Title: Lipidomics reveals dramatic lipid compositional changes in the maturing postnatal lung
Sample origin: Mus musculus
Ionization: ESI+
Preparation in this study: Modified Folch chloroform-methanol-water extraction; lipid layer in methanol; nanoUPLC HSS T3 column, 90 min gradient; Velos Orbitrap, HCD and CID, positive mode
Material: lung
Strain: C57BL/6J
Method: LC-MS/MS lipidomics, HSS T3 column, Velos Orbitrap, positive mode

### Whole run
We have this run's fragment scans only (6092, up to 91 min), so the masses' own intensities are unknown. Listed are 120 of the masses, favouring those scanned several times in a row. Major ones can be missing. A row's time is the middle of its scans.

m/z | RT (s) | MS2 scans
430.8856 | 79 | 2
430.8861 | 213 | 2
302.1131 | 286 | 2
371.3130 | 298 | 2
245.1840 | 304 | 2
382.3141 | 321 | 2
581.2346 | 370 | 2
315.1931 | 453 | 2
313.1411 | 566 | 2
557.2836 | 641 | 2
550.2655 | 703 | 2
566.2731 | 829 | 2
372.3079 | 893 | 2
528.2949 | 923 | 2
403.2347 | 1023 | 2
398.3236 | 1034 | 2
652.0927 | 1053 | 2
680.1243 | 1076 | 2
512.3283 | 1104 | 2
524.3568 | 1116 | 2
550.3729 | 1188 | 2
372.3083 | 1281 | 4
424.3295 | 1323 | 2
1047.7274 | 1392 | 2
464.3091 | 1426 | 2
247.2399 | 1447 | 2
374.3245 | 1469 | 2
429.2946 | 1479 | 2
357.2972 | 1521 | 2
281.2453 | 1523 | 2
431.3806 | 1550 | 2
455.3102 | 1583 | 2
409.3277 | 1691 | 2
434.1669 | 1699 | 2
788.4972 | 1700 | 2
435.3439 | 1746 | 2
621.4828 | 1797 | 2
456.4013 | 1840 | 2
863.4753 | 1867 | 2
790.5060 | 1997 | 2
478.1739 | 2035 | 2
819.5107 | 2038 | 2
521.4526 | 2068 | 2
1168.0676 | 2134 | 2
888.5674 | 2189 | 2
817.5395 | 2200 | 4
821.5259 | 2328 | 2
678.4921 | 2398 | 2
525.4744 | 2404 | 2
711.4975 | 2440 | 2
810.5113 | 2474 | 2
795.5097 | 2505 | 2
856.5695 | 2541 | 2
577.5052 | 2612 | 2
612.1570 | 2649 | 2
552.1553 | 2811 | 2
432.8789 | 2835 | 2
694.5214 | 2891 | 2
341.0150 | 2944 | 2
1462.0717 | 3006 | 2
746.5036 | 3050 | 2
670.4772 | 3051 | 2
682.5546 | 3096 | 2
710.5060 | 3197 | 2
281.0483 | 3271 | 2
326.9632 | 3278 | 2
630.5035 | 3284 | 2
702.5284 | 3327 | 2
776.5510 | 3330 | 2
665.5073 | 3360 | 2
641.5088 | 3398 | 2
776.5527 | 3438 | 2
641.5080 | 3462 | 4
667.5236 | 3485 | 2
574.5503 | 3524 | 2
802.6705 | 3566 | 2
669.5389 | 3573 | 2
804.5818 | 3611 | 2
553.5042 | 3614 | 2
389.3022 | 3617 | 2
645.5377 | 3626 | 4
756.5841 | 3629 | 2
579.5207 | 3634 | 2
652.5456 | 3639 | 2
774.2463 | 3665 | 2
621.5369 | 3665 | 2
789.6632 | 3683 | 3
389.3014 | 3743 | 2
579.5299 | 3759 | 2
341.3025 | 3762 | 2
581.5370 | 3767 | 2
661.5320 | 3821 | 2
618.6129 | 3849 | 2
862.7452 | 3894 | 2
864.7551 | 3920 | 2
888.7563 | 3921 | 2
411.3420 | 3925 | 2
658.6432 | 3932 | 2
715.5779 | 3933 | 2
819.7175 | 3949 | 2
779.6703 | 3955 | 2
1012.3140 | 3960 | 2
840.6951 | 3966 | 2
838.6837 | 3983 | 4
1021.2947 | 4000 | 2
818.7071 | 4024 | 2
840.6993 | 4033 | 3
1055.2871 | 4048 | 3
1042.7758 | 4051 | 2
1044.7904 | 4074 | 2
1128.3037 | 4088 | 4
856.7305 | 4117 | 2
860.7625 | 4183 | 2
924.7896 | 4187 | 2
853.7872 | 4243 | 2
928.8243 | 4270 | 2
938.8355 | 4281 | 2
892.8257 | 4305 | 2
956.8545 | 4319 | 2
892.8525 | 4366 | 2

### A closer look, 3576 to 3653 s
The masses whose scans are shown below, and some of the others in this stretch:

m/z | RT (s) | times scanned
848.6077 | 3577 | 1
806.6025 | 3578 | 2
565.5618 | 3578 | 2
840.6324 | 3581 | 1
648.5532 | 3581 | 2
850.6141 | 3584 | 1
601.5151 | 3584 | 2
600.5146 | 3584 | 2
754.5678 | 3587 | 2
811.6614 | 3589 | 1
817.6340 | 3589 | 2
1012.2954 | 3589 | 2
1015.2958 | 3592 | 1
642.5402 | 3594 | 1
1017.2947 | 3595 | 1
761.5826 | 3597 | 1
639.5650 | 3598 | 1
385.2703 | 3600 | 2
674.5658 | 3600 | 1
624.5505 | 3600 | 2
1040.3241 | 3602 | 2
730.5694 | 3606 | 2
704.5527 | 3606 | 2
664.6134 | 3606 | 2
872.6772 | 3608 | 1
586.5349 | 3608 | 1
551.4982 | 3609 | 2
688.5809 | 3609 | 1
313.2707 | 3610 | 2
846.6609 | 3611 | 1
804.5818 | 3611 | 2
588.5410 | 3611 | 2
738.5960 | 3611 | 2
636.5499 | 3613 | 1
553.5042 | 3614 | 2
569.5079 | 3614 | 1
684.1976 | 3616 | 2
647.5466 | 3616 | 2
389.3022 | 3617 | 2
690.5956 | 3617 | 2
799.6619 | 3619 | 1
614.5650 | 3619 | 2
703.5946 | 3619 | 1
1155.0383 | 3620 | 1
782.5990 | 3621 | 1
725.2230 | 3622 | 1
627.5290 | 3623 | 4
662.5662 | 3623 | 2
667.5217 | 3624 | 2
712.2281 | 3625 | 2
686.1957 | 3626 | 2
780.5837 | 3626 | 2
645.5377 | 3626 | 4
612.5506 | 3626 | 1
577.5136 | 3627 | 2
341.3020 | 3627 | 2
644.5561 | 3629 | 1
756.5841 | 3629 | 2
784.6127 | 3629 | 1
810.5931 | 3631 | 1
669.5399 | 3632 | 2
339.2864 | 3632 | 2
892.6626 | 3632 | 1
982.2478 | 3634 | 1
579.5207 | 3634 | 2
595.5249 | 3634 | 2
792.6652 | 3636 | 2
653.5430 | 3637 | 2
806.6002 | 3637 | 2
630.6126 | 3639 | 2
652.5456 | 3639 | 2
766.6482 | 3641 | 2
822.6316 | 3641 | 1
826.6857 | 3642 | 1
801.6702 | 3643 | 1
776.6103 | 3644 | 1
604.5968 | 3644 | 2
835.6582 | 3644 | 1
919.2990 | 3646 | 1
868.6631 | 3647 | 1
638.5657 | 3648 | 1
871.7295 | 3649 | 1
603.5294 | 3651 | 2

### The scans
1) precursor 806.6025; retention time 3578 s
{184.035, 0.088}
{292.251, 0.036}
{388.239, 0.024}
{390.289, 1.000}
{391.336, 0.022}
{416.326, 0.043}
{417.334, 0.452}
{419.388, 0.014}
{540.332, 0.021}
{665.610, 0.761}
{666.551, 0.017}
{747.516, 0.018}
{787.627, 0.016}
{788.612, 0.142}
Best ion formula, uncertain: C47H85NO7P+. Estimated probability 0.90. Likely class: Glycerophospholipids. This scan alone may not settle the call.
Peaks:
416.326: C23H47NO3P+
417.334: C27H45O3+

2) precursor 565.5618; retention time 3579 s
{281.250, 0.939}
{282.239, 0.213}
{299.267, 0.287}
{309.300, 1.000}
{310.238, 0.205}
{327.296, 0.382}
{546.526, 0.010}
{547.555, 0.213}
Composition C36H73N2O2+; not identified further. This scan alone may not settle the call.

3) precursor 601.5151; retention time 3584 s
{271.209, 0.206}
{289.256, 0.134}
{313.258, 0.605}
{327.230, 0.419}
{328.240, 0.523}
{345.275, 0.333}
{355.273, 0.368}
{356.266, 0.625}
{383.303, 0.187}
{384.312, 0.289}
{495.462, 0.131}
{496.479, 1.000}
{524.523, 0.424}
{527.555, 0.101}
Best ion formula, uncertain: C39H69O4+. This scan alone may not settle the call. Some main peaks are unassigned, so the spectrum may be mixed.

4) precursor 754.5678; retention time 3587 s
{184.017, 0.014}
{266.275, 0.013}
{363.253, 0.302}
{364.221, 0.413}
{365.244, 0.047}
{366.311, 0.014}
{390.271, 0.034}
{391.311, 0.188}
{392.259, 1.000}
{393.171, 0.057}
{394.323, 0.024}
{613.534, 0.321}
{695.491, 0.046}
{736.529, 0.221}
Best ion formula, uncertain: C43H81NO7P+. Estimated probability 0.56.
Peaks:
363.253: C22H35O4+
364.221: C17H35NO5P+
365.244: C18H38O5P+

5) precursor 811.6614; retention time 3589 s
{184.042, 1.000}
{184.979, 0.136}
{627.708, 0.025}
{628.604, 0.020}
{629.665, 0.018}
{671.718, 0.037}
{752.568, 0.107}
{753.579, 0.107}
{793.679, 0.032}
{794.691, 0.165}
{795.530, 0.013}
Tentatively the lipid SM 42:3;O2 (C47H91N2O6P, [M+H]+). Another ion of the same compound would help confirm this. Estimated probability 0.55.

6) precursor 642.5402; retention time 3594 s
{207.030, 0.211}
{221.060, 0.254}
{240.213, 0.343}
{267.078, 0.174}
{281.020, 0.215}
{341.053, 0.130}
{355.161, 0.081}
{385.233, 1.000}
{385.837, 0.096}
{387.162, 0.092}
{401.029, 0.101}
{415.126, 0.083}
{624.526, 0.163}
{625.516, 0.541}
Best ion formula, uncertain: C41H72NO4+. Some main peaks are unassigned, so the spectrum may be mixed.

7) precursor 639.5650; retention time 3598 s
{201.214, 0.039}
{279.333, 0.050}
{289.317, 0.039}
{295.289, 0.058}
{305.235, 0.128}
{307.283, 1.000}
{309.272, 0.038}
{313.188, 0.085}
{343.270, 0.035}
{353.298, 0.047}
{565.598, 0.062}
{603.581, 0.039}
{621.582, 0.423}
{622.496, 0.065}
Best ion formula, uncertain: C43H75O3+. This scan alone may not settle the call. Some main peaks are unassigned, so the spectrum may be mixed.

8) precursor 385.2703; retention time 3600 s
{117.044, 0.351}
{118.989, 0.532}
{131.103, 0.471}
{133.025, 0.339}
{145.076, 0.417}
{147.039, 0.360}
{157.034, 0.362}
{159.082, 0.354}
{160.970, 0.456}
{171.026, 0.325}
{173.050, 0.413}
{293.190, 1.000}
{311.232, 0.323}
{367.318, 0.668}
Composition C25H37O3+; not identified further. This scan alone may not settle the call. Some main peaks are unassigned, so the spectrum may be mixed.

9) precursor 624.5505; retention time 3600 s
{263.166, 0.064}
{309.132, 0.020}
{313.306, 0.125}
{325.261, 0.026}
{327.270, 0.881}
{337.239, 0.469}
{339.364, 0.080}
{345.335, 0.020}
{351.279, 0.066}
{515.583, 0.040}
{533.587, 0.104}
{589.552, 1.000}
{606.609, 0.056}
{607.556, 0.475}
Composition C38H74NO5+; not identified further. This scan alone may not settle the call.

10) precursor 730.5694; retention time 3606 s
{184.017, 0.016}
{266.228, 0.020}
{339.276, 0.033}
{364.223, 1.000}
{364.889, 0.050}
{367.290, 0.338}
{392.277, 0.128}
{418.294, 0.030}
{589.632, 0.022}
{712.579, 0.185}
Best ion formula, uncertain: C41H81NO7P+. This scan alone may not settle the call. Estimated probability 0.71.
Peaks:
364.223: C17H35NO5P+
392.277: C23H38NO4+

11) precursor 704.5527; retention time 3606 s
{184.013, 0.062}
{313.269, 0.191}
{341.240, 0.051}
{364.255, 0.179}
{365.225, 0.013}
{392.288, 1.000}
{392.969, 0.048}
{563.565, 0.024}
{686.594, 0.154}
Composition C39H79NO7P+; not identified further. This scan alone may not settle the call.

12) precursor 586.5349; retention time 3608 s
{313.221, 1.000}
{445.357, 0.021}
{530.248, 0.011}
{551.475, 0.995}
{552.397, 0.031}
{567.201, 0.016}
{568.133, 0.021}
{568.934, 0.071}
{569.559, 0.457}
Best ion formula, uncertain: C35H72NO5+. This scan alone may not settle the call. Some main peaks are unassigned, so the spectrum may be mixed.

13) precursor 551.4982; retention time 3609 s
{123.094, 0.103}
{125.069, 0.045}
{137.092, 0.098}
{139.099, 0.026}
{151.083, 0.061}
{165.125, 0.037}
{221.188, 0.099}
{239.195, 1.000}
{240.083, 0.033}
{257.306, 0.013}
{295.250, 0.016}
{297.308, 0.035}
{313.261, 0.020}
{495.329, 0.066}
Composition C35H67O4+; not identified further. This scan alone may not settle the call.

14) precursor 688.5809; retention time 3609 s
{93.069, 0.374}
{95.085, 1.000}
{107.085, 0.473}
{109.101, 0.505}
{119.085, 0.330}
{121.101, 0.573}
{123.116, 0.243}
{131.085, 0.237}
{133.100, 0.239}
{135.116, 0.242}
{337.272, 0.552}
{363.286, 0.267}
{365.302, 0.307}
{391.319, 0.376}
C43H78NO5+; most likely C43H74O5 as [M+NH4]+. No structure assigned. Estimated probability 0.95. Likely class: Glycerolipids.
Peaks:
93.069: C7H9+
95.085: C7H11+
107.085: C8H11+
109.101: C8H13+
119.085: C9H11+
121.101: C9H13+
123.116: C9H15+
131.085: C10H11+
133.100: C10H13+
135.116: C10H15+
337.272: C21H37O3+
363.286: C23H39O3+
365.302: C23H41O3+
391.319: C25H43O3+

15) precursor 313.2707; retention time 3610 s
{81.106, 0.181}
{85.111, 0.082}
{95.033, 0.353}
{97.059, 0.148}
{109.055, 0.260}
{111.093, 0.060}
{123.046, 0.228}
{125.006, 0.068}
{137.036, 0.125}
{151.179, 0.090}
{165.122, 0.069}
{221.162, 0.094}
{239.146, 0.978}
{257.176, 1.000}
Composition C19H37O3+; not identified further. This scan alone may not settle the call. Some main peaks are unassigned, so the spectrum may be mixed.

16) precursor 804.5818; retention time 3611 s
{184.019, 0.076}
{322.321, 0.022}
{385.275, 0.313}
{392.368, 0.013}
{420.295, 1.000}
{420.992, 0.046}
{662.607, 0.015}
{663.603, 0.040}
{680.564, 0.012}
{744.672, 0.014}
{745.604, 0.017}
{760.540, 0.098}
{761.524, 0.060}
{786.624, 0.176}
Best ion formula, uncertain: C47H83NO7P+.

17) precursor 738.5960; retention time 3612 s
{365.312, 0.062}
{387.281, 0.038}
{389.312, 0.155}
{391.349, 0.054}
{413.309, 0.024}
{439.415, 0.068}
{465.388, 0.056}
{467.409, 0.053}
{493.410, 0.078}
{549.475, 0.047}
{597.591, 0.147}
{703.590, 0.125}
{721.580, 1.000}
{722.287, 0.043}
Best ion formula, uncertain: C47H80NO5+.

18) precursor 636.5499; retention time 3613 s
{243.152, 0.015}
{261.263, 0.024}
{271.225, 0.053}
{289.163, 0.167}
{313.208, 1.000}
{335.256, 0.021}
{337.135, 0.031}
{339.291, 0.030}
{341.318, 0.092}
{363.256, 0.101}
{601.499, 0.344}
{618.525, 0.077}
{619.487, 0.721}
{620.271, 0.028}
Best ion formula, uncertain: C37H75NNaO5+. Another ion of the same compound would help confirm this. Some main peaks are unassigned, so the spectrum may be mixed.

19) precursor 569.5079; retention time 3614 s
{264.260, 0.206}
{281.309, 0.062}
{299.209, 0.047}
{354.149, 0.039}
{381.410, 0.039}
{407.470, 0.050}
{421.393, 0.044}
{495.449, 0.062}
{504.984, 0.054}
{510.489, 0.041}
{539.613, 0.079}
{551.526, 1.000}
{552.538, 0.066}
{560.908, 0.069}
Best ion formula, uncertain: C35H69O5+. This scan alone may not settle the call. Some main peaks are unassigned, so the spectrum may be mixed.

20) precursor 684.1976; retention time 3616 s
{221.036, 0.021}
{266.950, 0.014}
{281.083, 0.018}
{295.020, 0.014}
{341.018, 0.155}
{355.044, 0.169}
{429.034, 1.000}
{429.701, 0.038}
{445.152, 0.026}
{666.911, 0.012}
Reads as siloxane background ion. This scan alone may not settle the call. Estimated probability 0.93.

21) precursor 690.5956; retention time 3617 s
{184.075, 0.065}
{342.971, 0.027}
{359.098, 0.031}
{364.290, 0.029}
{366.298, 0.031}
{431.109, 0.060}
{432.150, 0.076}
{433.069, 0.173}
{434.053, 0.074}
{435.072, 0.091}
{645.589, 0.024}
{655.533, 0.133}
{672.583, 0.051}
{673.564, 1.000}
Best ion formula, uncertain: C43H80NO5+.

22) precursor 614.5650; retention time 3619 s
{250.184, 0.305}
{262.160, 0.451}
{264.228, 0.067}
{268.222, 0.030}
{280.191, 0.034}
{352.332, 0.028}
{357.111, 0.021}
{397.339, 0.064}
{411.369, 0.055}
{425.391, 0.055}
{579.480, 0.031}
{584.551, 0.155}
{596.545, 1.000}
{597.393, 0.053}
Best ion formula, uncertain: C37H76NO5+. This scan alone may not settle the call. Some main peaks are unassigned, so the spectrum may be mixed.

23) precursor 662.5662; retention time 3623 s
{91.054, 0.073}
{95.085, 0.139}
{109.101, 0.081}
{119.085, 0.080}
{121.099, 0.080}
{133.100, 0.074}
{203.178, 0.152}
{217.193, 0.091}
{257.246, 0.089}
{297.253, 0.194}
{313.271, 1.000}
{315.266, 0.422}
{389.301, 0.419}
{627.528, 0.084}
Lipid: DG 16:0_22:4 (C41H72O5, [M+NH4]+).
Peaks:
91.054: C7H7+
95.085: C7H11+
109.101: C8H13+
119.085: C9H11+
133.100: C10H13+
203.178: C15H23+
217.193: C16H25+
257.246: C16H33O2+
313.271: C19H37O3+
315.266: C22H35O+
389.301: C25H41O3+

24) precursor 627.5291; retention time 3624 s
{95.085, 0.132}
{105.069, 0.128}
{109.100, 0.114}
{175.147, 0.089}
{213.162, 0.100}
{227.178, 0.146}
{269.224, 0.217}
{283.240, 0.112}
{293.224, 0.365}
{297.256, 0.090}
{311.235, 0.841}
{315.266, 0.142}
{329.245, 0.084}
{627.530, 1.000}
Composition C41H71O4+; not identified further. Estimated probability 0.99. Likely class: Glycerolipids.
Peaks:
95.085: C7H11+
105.069: C8H9+
109.100: C8H13+
175.147: C13H19+
213.162: C16H21+
227.178: C17H23+
269.224: C20H29+
283.240: C21H31+
293.224: C22H29+
297.256: C22H33+
311.235: C22H31O+
315.266: C22H35O+
329.245: C22H33O2+
627.530: precursor

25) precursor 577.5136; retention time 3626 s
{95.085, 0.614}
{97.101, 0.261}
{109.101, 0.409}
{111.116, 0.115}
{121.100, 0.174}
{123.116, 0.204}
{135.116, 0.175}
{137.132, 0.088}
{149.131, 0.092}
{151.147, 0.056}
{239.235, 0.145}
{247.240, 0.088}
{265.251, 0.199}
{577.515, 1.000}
Composition C37H69O4+; not identified further. Estimated probability 1.00. Likely class: Glycerolipids.
Peaks:
95.085: C7H11+
97.101: C7H13+
109.101: C8H13+
111.116: C8H15+
121.100: C9H13+
123.116: C9H15+
135.116: C10H15+
137.132: C10H17+
149.131: C11H17+
151.147: C11H19+
239.235: C16H31O+
247.240: C18H31+
265.251: C18H33O+
577.515: precursor

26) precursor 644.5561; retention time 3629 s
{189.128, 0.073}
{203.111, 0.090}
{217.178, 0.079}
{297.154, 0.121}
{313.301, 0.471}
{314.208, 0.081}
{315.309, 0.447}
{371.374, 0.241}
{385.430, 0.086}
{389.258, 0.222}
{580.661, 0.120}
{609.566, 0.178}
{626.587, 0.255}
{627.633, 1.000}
Best ion formula, uncertain: C41H74NO4+. This scan alone may not settle the call. Some main peaks are unassigned, so the spectrum may be mixed.

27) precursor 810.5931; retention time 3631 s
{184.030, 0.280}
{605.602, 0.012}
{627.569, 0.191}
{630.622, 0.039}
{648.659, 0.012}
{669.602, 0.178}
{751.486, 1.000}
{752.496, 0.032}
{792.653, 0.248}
Best ion formula, uncertain: C46H85NO8P+. Some main peaks are unassigned, so the spectrum may be mixed.

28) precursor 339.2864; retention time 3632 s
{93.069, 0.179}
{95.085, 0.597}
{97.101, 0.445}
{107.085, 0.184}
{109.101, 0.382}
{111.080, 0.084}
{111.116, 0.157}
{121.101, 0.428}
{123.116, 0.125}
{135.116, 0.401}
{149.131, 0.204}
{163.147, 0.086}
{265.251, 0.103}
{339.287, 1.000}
Composition C21H39O3+; not identified further. Estimated probability 1.00.
Peaks:
93.069: C7H9+
95.085: C7H11+
97.101: C7H13+
107.085: C8H11+
109.101: C8H13+
111.080: C7H11O+
111.116: C8H15+
121.101: C9H13+
123.116: C9H15+
135.116: C10H15+
149.131: C11H17+ (C10H22O3 lost)
163.147: C12H19+ (C9H20O3 lost)
265.251: C18H33O+ (C3H6O2 lost)
339.287: precursor

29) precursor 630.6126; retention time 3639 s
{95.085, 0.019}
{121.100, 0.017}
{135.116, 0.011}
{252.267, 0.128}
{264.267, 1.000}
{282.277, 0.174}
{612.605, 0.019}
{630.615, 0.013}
Level 3: Cer 18:1;O2/24:1 | C42H81NO3 | [M+H-H2O]+.
Peaks:
252.267: C17H34N+
264.267: C18H34N+
282.277: C18H36NO+
630.615: precursor

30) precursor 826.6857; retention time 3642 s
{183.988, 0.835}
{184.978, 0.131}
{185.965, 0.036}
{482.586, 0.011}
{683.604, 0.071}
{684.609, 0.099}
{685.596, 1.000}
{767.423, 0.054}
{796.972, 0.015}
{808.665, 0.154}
Best ion formula, uncertain: C52H92NO6+.

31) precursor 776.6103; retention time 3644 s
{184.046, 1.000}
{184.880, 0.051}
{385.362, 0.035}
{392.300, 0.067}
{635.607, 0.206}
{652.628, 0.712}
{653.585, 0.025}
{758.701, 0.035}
Best ion formula, uncertain: C43H87NO8P+.

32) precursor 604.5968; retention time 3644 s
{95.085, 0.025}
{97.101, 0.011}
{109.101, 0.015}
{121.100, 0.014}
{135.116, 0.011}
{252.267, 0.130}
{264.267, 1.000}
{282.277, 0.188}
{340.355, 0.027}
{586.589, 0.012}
Level 3: Cer 18:1;O2/22:0 | C40H79NO3 | [M+H-H2O]+.
Peaks:
252.267: C17H34N+
264.267: C18H34N+
282.277: C18H36NO+

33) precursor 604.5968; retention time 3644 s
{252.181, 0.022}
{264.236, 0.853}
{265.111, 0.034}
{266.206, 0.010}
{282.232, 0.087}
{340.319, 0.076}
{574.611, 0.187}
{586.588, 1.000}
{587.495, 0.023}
Best ion formula, uncertain: C40H78NO2+. Some main peaks are unassigned, so the spectrum may be mixed.

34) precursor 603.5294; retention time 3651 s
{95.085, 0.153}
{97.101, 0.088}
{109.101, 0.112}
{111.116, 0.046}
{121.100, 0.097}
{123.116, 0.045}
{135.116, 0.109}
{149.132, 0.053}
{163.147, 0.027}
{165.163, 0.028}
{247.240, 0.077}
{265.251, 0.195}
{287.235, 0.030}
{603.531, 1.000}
C39H71O4+; most likely C39H72O5 as [M+H-H2O]+. No structure assigned. Estimated probability 0.96. Likely class: Glycerolipids.
Peaks:
95.085: C7H11+
97.101: C7H13+
109.101: C8H13+
111.116: C8H15+
121.100: C9H13+
123.116: C9H15+
135.116: C10H15+
149.132: C11H17+
163.147: C12H19+
165.163: C12H21+
247.240: C18H31+
265.251: C18H33O+
287.235: C20H31O+
603.531: precursor

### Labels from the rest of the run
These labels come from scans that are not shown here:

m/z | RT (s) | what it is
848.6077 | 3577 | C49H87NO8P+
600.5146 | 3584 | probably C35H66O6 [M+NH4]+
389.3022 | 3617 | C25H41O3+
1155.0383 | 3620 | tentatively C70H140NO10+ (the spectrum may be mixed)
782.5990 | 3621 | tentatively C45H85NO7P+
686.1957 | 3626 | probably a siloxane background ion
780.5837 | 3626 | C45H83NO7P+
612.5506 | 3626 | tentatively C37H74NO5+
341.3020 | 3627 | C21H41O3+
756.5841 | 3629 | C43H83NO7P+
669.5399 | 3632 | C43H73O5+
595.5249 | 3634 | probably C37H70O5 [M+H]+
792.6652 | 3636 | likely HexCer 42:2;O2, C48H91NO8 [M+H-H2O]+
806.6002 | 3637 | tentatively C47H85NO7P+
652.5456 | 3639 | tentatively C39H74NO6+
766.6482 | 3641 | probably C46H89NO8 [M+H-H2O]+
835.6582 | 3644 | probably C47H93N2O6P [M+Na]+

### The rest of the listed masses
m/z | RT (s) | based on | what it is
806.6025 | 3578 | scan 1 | tentatively C47H85NO7P+
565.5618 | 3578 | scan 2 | probably C36H73N2O2+
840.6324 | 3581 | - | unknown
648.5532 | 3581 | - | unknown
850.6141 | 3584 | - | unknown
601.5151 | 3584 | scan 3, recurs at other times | tentatively C39H69O4+ (the spectrum may be mixed) (perhaps background, or a peak's tail)
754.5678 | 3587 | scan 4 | tentatively C43H81NO7P+
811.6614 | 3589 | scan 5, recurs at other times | tentatively SM 42:3;O2, C47H91N2O6P [M+H]+ (perhaps background, or a peak's tail)
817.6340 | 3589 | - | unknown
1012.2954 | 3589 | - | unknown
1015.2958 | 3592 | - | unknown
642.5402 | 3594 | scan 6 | tentatively C41H72NO4+ (the spectrum may be mixed)
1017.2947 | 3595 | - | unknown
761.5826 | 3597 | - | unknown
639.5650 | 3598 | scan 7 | tentatively C43H75O3+ (the spectrum may be mixed)
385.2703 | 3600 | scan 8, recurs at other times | probably C25H37O3+ (the spectrum may be mixed) (perhaps background, or a peak's tail)
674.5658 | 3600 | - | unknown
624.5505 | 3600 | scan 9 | probably C38H74NO5+
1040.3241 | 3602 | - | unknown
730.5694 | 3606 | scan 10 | tentatively C41H81NO7P+
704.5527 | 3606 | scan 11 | probably C39H79NO7P+
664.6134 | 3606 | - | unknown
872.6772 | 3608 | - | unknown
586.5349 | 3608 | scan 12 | tentatively C35H72NO5+ (the spectrum may be mixed)
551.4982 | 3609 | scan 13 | probably C35H67O4+
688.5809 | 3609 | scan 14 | probably C43H74O5 [M+NH4]+
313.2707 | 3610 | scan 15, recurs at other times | probably C19H37O3+ (the spectrum may be mixed) (perhaps background, or a peak's tail)
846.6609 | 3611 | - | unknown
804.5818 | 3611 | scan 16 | tentatively C47H83NO7P+
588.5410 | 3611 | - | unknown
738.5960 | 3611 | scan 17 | tentatively C47H80NO5+
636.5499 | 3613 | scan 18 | tentatively C37H75NNaO5+ (the spectrum may be mixed)
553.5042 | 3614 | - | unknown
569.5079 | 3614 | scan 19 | tentatively C35H69O5+ (the spectrum may be mixed)
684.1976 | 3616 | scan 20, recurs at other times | probably a siloxane background ion (perhaps background, or a peak's tail)
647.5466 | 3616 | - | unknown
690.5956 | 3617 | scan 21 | tentatively C43H80NO5+
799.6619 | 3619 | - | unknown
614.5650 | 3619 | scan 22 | tentatively C37H76NO5+ (the spectrum may be mixed)
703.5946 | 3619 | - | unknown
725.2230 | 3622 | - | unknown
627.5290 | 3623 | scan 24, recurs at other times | C41H71O4+ (perhaps background, or a peak's tail)
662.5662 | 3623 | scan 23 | DG 16:0_22:4, C41H72O5 [M+NH4]+
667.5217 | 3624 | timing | probably [M+Na]+ of the molecule that gives 662.5662 (DG 16:0_22:4)
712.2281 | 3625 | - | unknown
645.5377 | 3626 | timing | probably [M+H]+ of the molecule that gives 662.5662 (DG 16:0_22:4)
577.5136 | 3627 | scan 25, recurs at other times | C37H69O4+ (perhaps background, or a peak's tail)
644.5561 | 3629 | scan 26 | tentatively C41H74NO4+ (the spectrum may be mixed)
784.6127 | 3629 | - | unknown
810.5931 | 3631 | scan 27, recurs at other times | tentatively C46H85NO8P+ (the spectrum may be mixed) (perhaps background, or a peak's tail)
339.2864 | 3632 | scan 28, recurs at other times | C21H39O3+ (perhaps background, or a peak's tail)
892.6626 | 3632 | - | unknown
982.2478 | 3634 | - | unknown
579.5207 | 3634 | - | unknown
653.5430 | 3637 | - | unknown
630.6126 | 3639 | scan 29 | Cer 18:1;O2/24:1, C42H81NO3 [M+H-H2O]+
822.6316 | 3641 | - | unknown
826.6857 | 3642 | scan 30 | tentatively C52H92NO6+
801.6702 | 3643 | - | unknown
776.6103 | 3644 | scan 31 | tentatively C43H87NO8P+
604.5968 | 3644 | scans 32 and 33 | Cer 18:1;O2/22:0, C40H79NO3 [M+H-H2O]+
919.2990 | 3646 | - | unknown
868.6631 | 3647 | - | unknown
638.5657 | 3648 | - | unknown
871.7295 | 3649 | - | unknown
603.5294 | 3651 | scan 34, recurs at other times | probably C39H72O5 [M+H-H2O]+ (perhaps background, or a peak's tail)

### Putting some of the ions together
- At 3623 s, 3 masses probably come from one molecule, DG 16:0_22:4 (C41H72O5): 662.5662 [M+NH4]+, 645.5377 [M+H]+ and 667.5217 [M+Na]+.